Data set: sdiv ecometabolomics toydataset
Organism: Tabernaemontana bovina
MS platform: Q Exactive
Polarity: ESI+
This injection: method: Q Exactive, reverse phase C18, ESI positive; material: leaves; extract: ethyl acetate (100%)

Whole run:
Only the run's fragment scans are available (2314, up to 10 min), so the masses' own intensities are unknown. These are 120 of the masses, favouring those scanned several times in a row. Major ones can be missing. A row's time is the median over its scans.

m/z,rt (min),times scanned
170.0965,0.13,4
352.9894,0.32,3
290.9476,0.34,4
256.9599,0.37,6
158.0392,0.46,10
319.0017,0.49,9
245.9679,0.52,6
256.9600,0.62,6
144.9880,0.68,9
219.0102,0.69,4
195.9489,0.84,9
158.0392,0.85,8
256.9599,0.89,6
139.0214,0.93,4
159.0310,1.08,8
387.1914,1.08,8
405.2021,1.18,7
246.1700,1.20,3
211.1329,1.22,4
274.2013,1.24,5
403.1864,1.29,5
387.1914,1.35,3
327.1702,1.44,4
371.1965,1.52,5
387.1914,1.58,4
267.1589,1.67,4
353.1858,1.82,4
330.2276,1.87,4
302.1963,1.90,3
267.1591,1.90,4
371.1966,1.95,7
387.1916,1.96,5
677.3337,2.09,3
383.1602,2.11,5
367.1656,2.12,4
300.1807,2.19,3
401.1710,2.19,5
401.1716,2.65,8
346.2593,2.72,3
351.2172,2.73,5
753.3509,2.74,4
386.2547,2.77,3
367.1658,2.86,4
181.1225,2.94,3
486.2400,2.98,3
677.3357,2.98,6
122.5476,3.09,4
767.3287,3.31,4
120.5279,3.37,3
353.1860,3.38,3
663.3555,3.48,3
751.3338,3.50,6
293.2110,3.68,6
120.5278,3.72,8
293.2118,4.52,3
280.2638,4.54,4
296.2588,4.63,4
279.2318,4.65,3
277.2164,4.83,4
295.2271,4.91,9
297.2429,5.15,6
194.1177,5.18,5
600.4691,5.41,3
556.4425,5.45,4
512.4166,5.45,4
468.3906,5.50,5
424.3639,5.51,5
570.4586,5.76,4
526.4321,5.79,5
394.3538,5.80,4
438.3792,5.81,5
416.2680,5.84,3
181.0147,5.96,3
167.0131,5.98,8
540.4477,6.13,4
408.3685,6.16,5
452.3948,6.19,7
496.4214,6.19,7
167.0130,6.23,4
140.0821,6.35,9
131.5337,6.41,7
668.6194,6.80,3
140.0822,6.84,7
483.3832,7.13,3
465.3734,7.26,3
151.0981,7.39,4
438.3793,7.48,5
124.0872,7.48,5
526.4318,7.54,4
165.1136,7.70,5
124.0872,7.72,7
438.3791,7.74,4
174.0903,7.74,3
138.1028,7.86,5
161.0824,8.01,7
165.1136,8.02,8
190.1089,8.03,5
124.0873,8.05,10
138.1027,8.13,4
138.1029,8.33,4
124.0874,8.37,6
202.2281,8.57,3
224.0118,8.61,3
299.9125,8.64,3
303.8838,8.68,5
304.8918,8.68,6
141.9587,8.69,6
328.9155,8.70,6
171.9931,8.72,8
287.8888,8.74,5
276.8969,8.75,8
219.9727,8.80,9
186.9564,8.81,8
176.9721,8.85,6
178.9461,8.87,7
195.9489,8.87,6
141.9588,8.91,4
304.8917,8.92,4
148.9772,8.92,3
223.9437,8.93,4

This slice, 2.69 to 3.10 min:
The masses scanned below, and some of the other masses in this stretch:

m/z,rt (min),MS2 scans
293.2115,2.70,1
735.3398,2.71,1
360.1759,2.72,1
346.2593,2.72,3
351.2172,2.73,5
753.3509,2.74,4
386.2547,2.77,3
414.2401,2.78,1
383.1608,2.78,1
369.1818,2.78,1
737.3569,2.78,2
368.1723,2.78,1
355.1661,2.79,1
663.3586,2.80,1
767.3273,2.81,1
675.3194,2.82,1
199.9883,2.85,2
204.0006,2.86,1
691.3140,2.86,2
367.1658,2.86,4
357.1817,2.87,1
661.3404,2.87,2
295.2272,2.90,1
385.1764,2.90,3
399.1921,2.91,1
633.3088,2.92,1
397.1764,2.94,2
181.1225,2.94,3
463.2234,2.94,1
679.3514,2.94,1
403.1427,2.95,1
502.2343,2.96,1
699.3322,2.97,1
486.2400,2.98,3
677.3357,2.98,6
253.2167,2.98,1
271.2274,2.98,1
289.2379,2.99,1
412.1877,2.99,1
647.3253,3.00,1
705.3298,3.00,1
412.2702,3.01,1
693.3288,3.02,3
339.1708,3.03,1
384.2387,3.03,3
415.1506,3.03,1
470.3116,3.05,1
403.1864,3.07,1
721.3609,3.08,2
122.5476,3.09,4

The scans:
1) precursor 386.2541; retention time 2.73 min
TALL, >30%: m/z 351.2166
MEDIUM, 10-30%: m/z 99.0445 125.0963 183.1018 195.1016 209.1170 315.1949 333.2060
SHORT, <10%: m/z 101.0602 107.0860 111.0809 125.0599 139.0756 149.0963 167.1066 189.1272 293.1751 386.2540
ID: Fragment formulas: 351.2166 C20H31O5+, 333.2060 C20H29O4+. Ion formula probably C20H36NO6+.

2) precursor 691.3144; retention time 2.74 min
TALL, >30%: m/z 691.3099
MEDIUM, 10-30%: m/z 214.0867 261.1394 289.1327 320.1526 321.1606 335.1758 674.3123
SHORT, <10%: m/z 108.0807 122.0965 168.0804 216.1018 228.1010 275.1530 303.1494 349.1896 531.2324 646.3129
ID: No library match. No formula scored well. By mass alone: 122.0965 C8H12N+, 108.0807 C7H10N+.

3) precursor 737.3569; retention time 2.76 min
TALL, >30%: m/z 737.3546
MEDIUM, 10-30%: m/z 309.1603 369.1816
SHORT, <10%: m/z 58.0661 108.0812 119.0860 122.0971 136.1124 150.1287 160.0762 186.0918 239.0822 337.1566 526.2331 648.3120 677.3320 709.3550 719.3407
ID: Assigned product ions: 369.1816 C21H25N2O4+, 309.1603 C19H21N2O2+. Ion formula probably C42H49N4O8+.

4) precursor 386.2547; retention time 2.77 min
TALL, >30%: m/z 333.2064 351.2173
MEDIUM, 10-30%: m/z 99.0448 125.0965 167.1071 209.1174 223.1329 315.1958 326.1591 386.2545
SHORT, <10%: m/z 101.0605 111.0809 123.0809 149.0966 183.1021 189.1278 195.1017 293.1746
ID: Peaks explained: 351.2173 C20H31O5+, 333.2064 C20H29O4+, 125.0965 C8H13O+, 99.0448 C5H7O2+. Ion formula probably C20H36NO6+.

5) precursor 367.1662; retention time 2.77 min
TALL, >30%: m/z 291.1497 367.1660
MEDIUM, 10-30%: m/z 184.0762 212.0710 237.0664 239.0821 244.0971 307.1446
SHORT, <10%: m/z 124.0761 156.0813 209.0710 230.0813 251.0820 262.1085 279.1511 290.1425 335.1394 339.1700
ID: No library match. Formula candidates: C21H23N2O4+, score 0.73. Top candidate: [M+H]+ of C21H22N2O4. If C21H23N2O4+: assigned ions: 307.1446 C19H19N2O2+, 291.1497 C19H19N2O+, 237.0664 C14H9N2O2+, 212.0710 C13H10NO2+. Precursor loses CH4O to 335.1394, C2H4O2 to 307.1446.

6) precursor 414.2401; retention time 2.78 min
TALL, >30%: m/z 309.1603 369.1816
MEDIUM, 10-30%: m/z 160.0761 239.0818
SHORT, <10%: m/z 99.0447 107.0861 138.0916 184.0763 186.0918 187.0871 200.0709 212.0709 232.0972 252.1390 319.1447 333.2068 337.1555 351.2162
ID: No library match. Formula candidates: C23H32N3O4+, score 0.15. Precursor loses C2H7N to 369.1816.

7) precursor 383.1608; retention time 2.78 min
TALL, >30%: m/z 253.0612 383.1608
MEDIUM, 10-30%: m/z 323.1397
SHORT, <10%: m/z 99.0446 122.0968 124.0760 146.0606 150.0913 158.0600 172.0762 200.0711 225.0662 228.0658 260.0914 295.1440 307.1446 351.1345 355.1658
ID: Ion formula C21H23N2O5+; adduct and structure open.

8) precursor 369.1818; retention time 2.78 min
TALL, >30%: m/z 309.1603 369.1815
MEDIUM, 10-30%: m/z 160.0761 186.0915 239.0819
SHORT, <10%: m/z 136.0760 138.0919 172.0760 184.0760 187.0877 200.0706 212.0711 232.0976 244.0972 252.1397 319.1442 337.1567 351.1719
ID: Fragment formulas: 309.1603 C19H21N2O2+, 239.0819 C14H11N2O2+. Ion C21H25N2O4+, likely [M+H]+ of C21H24N2O4; structure open.

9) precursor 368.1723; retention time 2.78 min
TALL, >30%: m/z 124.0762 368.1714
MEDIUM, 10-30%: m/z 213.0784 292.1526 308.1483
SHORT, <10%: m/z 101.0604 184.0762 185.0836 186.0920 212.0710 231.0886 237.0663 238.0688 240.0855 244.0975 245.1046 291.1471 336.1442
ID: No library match. No formula scored well. By mass alone: 124.0762 C7H10NO+, 101.0604 C5H9O2+.

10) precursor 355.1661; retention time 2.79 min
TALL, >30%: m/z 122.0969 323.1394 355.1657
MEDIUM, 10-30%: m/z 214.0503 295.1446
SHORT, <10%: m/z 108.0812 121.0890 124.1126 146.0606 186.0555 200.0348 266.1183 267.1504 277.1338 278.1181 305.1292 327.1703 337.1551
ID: Fragments: 323.1394 C19H19N2O3+, 122.0969 C8H12N+. Ion C20H23N2O4+, likely [M+H]+ of C20H22N2O4; structure open.
Ranked candidates for C20H22N2O4 [M+H]+: 4,6-secoangustilobinal A, C=CC12CNCCC1C(C(=O)OC)(c1[nH]c3ccccc3c1C=O)CO2: 9%; CC=C1CN2CCC1C(C=O)(C(=O)OC)c1[nH]c3cccc(O)c3c1C2 (in silico): 6%; other: 85%

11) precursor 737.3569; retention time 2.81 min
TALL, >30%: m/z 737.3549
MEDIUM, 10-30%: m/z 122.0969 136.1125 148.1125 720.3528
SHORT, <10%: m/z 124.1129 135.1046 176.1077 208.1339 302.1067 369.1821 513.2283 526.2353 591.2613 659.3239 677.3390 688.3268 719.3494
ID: Assigned product ions: 526.2353 C31H32N3O5+, 369.1821 C21H25N2O4+, 208.1339 C12H18NO2+, 148.1125 C10H14N+, 136.1125 C9H14N+, 122.0969 C8H12N+. Ion C42H49N4O8+, likely [M+H]+ of C42H48N4O8; structure open.

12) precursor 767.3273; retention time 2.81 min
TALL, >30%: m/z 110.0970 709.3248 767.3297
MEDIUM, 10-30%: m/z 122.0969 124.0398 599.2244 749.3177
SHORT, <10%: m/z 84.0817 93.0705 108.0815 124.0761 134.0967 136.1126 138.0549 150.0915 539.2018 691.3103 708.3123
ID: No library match. No formula scored well. Precursor loses H2O to 749.3177. By mass alone: 124.0761 C7H10NO+, 124.0398 C6H6NO2+, 122.0969 C8H12N+, 110.0970 C7H12N+, 84.0817 C5H10N+.

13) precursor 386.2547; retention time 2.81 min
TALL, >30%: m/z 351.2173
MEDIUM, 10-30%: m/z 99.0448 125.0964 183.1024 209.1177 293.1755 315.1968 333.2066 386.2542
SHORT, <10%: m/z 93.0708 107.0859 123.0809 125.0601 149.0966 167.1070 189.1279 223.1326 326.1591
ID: Assigned product ions: 351.2173 C20H31O5+, 333.2066 C20H29O4+. Ion formula probably C20H36NO6+.

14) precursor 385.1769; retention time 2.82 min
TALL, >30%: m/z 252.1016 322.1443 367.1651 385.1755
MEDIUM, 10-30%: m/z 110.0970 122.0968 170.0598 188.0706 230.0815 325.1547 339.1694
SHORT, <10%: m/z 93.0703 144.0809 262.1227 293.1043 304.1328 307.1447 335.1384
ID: Assigned ions: 367.1651 C21H23N2O4+, 325.1547 C19H21N2O3+, 322.1443 C20H20NO3+, 252.1016 C16H14NO2+. Ion C21H25N2O5+, likely [M+H]+ of C21H24N2O5; structure open.

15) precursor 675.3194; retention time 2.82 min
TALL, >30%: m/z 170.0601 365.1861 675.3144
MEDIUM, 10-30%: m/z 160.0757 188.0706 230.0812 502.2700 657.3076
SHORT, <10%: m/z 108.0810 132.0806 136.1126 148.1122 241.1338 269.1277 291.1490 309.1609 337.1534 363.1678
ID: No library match. Formula candidates: C37H44FN4O7+, score 0.90; C40H43N4O6+, score 0.09. Top candidate: [M+H]+ of C37H43FN4O7. If C37H44FN4O7+: peaks explained: 657.3076 C37H42FN4O6+, 230.0812 C13H12NO3+, 188.0706 C11H10NO2+, 170.0601 C11H8NO+, 160.0757 C10H10NO+, 148.1122 C10H14N+.

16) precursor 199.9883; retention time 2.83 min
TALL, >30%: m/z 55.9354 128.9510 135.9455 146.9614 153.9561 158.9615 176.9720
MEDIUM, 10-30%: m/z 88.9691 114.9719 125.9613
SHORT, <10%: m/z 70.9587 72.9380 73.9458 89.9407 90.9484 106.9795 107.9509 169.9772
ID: Reads as inorganic or metal-containing ion.

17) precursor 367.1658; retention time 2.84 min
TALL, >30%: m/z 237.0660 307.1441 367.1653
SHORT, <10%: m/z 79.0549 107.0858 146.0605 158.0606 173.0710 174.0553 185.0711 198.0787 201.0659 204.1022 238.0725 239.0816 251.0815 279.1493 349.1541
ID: Peaks explained: 307.1441 C19H19N2O2+, 279.1493 C18H19N2O+, 237.0660 C14H9N2O2+, 201.0659 C11H9N2O2+. Ion formula C21H23N2O4+; adduct and structure open. Likely class: Ibogan-type alkaloids.

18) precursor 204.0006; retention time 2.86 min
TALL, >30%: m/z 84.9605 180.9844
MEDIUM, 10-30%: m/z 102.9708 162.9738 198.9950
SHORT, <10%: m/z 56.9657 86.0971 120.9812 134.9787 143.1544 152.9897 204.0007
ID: Reads as inorganic or metal-containing ion.

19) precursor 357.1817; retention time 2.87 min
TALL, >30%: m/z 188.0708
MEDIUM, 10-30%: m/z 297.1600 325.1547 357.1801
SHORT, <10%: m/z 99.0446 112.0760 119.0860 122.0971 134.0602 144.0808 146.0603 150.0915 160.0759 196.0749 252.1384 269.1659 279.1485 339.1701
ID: Assigned product ions: 325.1547 C19H21N2O3+, 297.1600 C18H21N2O2+, 188.0708 C11H10NO2+. Ion C20H25N2O4+, likely [M+H]+ of C20H24N2O4; structure open.

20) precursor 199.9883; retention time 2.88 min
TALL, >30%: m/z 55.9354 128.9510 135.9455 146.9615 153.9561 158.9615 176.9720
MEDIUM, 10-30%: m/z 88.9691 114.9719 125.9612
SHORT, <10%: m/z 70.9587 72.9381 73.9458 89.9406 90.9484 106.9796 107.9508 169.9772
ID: Reads as inorganic or metal-containing ion.

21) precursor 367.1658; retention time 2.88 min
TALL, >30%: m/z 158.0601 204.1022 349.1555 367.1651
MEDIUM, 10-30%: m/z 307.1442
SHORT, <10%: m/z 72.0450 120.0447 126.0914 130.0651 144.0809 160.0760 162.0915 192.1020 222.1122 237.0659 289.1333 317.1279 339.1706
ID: Ion formula C21H23N2O4+; adduct and structure open.

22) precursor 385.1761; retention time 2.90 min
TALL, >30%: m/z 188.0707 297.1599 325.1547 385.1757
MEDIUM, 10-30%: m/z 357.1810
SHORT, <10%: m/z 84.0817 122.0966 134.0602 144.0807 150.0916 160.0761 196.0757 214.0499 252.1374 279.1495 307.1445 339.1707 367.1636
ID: Fragment formulas: 297.1599 C18H21N2O2+, 188.0707 C11H10NO2+. Ion formula C21H25N2O5+; adduct and structure open.

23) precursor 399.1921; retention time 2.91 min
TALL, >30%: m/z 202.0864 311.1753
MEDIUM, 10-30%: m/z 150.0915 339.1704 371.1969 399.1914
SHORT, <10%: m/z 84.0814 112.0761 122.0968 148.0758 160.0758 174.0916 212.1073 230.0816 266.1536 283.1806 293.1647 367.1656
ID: Assigned product ions: 311.1753 C19H23N2O2+, 202.0864 C12H12NO2+. Ion C22H27N2O5+, likely [M+H]+ of C22H26N2O5; structure open.

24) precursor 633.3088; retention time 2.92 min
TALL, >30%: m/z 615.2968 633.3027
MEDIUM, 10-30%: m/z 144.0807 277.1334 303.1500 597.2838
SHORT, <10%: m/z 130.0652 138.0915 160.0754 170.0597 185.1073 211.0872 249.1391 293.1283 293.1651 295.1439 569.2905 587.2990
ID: Assigned product ions: 615.2968 C35H40FN4O5+, 277.1334 C18H17N2O+, 144.0807 C10H10N+. Formula C35H41FN4O6 ([M+H]+), rings plus double bonds: 17. No structure assigned.

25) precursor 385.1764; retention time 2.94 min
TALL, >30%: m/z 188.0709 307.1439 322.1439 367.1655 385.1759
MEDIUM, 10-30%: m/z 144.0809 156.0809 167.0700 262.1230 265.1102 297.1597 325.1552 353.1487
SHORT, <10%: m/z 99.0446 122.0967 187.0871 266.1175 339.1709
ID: Fragment formulas: 367.1655 C21H23N2O4+, 322.1439 C20H20NO3+, 188.0709 C11H10NO2+. Ion formula C21H25N2O5+; adduct and structure open.

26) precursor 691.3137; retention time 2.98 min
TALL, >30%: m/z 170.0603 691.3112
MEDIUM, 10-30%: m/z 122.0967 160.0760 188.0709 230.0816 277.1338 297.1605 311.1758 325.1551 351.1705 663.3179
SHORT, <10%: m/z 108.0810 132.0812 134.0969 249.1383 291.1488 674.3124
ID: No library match. No formula scored well. Precursor loses CO to 663.3179. By mass alone: 134.0969 C9H12N+, 132.0812 C9H10N+, 122.0967 C8H12N+, 108.0810 C7H10N+.

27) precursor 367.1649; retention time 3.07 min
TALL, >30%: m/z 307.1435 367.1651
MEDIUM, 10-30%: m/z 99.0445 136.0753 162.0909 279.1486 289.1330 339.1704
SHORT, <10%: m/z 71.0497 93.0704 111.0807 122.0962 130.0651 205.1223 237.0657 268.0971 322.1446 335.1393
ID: Fragments: 339.1704 C20H23N2O3+, 307.1435 C19H19N2O2+, 289.1330 C19H17N2O+, 279.1486 C18H19N2O+, 136.0753 C8H10NO+, 99.0445 C5H7O2+. Ion formula probably C21H23N2O4+.

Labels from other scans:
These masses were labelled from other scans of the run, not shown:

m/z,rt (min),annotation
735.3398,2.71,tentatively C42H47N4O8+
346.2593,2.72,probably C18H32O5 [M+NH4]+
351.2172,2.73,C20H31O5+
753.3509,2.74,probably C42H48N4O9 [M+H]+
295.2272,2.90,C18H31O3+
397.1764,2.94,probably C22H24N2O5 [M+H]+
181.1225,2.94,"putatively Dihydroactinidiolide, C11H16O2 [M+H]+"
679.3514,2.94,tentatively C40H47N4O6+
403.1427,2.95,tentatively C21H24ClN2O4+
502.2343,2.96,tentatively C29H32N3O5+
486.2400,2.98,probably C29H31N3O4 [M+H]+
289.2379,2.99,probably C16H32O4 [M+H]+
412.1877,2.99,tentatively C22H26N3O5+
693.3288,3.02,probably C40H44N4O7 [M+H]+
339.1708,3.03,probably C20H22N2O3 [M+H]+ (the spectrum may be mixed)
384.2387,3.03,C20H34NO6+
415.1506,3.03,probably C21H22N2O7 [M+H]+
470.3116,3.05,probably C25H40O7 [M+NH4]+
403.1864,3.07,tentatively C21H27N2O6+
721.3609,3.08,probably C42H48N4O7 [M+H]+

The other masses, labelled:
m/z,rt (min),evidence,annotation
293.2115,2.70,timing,probably [M+H-2H2O]+ of the molecule that gives 346.2593 (C18H32O5)
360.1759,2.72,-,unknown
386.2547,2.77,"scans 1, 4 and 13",tentatively C20H36NO6+
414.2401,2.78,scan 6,unknown
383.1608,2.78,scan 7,C21H23N2O5+
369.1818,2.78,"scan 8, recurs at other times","probably C21H24N2O4 [M+H]+ (perhaps background, or a peak's tail)"
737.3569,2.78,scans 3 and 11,probably C42H48N4O8 [M+H]+
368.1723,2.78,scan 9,unknown
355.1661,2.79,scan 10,probably C20H22N2O4 [M+H]+
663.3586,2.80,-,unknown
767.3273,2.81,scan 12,unknown
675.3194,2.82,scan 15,unknown
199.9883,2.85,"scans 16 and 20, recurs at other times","probably an inorganic or metal-containing ion (perhaps background, or a peak's tail)"
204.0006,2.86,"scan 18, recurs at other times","probably an inorganic or metal-containing ion (perhaps background, or a peak's tail)"
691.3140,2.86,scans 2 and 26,unknown
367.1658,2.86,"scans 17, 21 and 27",C21H23N2O4+
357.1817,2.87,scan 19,probably C20H24N2O4 [M+H]+
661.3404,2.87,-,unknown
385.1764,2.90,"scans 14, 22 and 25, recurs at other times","probably C21H24N2O5 [M+H]+ (perhaps background, or a peak's tail)"
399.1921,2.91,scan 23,probably C22H26N2O5 [M+H]+
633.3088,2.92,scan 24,probably C35H41FN4O6 [M+H]+
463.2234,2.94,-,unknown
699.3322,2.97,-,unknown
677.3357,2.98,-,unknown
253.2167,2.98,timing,probably [M+H-2H2O]+ of the molecule that gives 289.2379 (C16H32O4)
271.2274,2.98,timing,probably [M+H-H2O]+ of the molecule that gives 289.2379 (C16H32O4)
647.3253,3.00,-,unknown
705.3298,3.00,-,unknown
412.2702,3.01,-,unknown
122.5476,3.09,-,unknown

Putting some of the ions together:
- At 2.72 min, 2 masses probably come from one molecule, C18H32O5: 346.2593 [M+NH4]+ and 293.2115 [M+H-2H2O]+.
- At 2.99 min, 3 masses probably come from one molecule, C16H32O4: 289.2379 [M+H]+, 271.2274 [M+H-H2O]+ and 253.2167 [M+H-2H2O]+.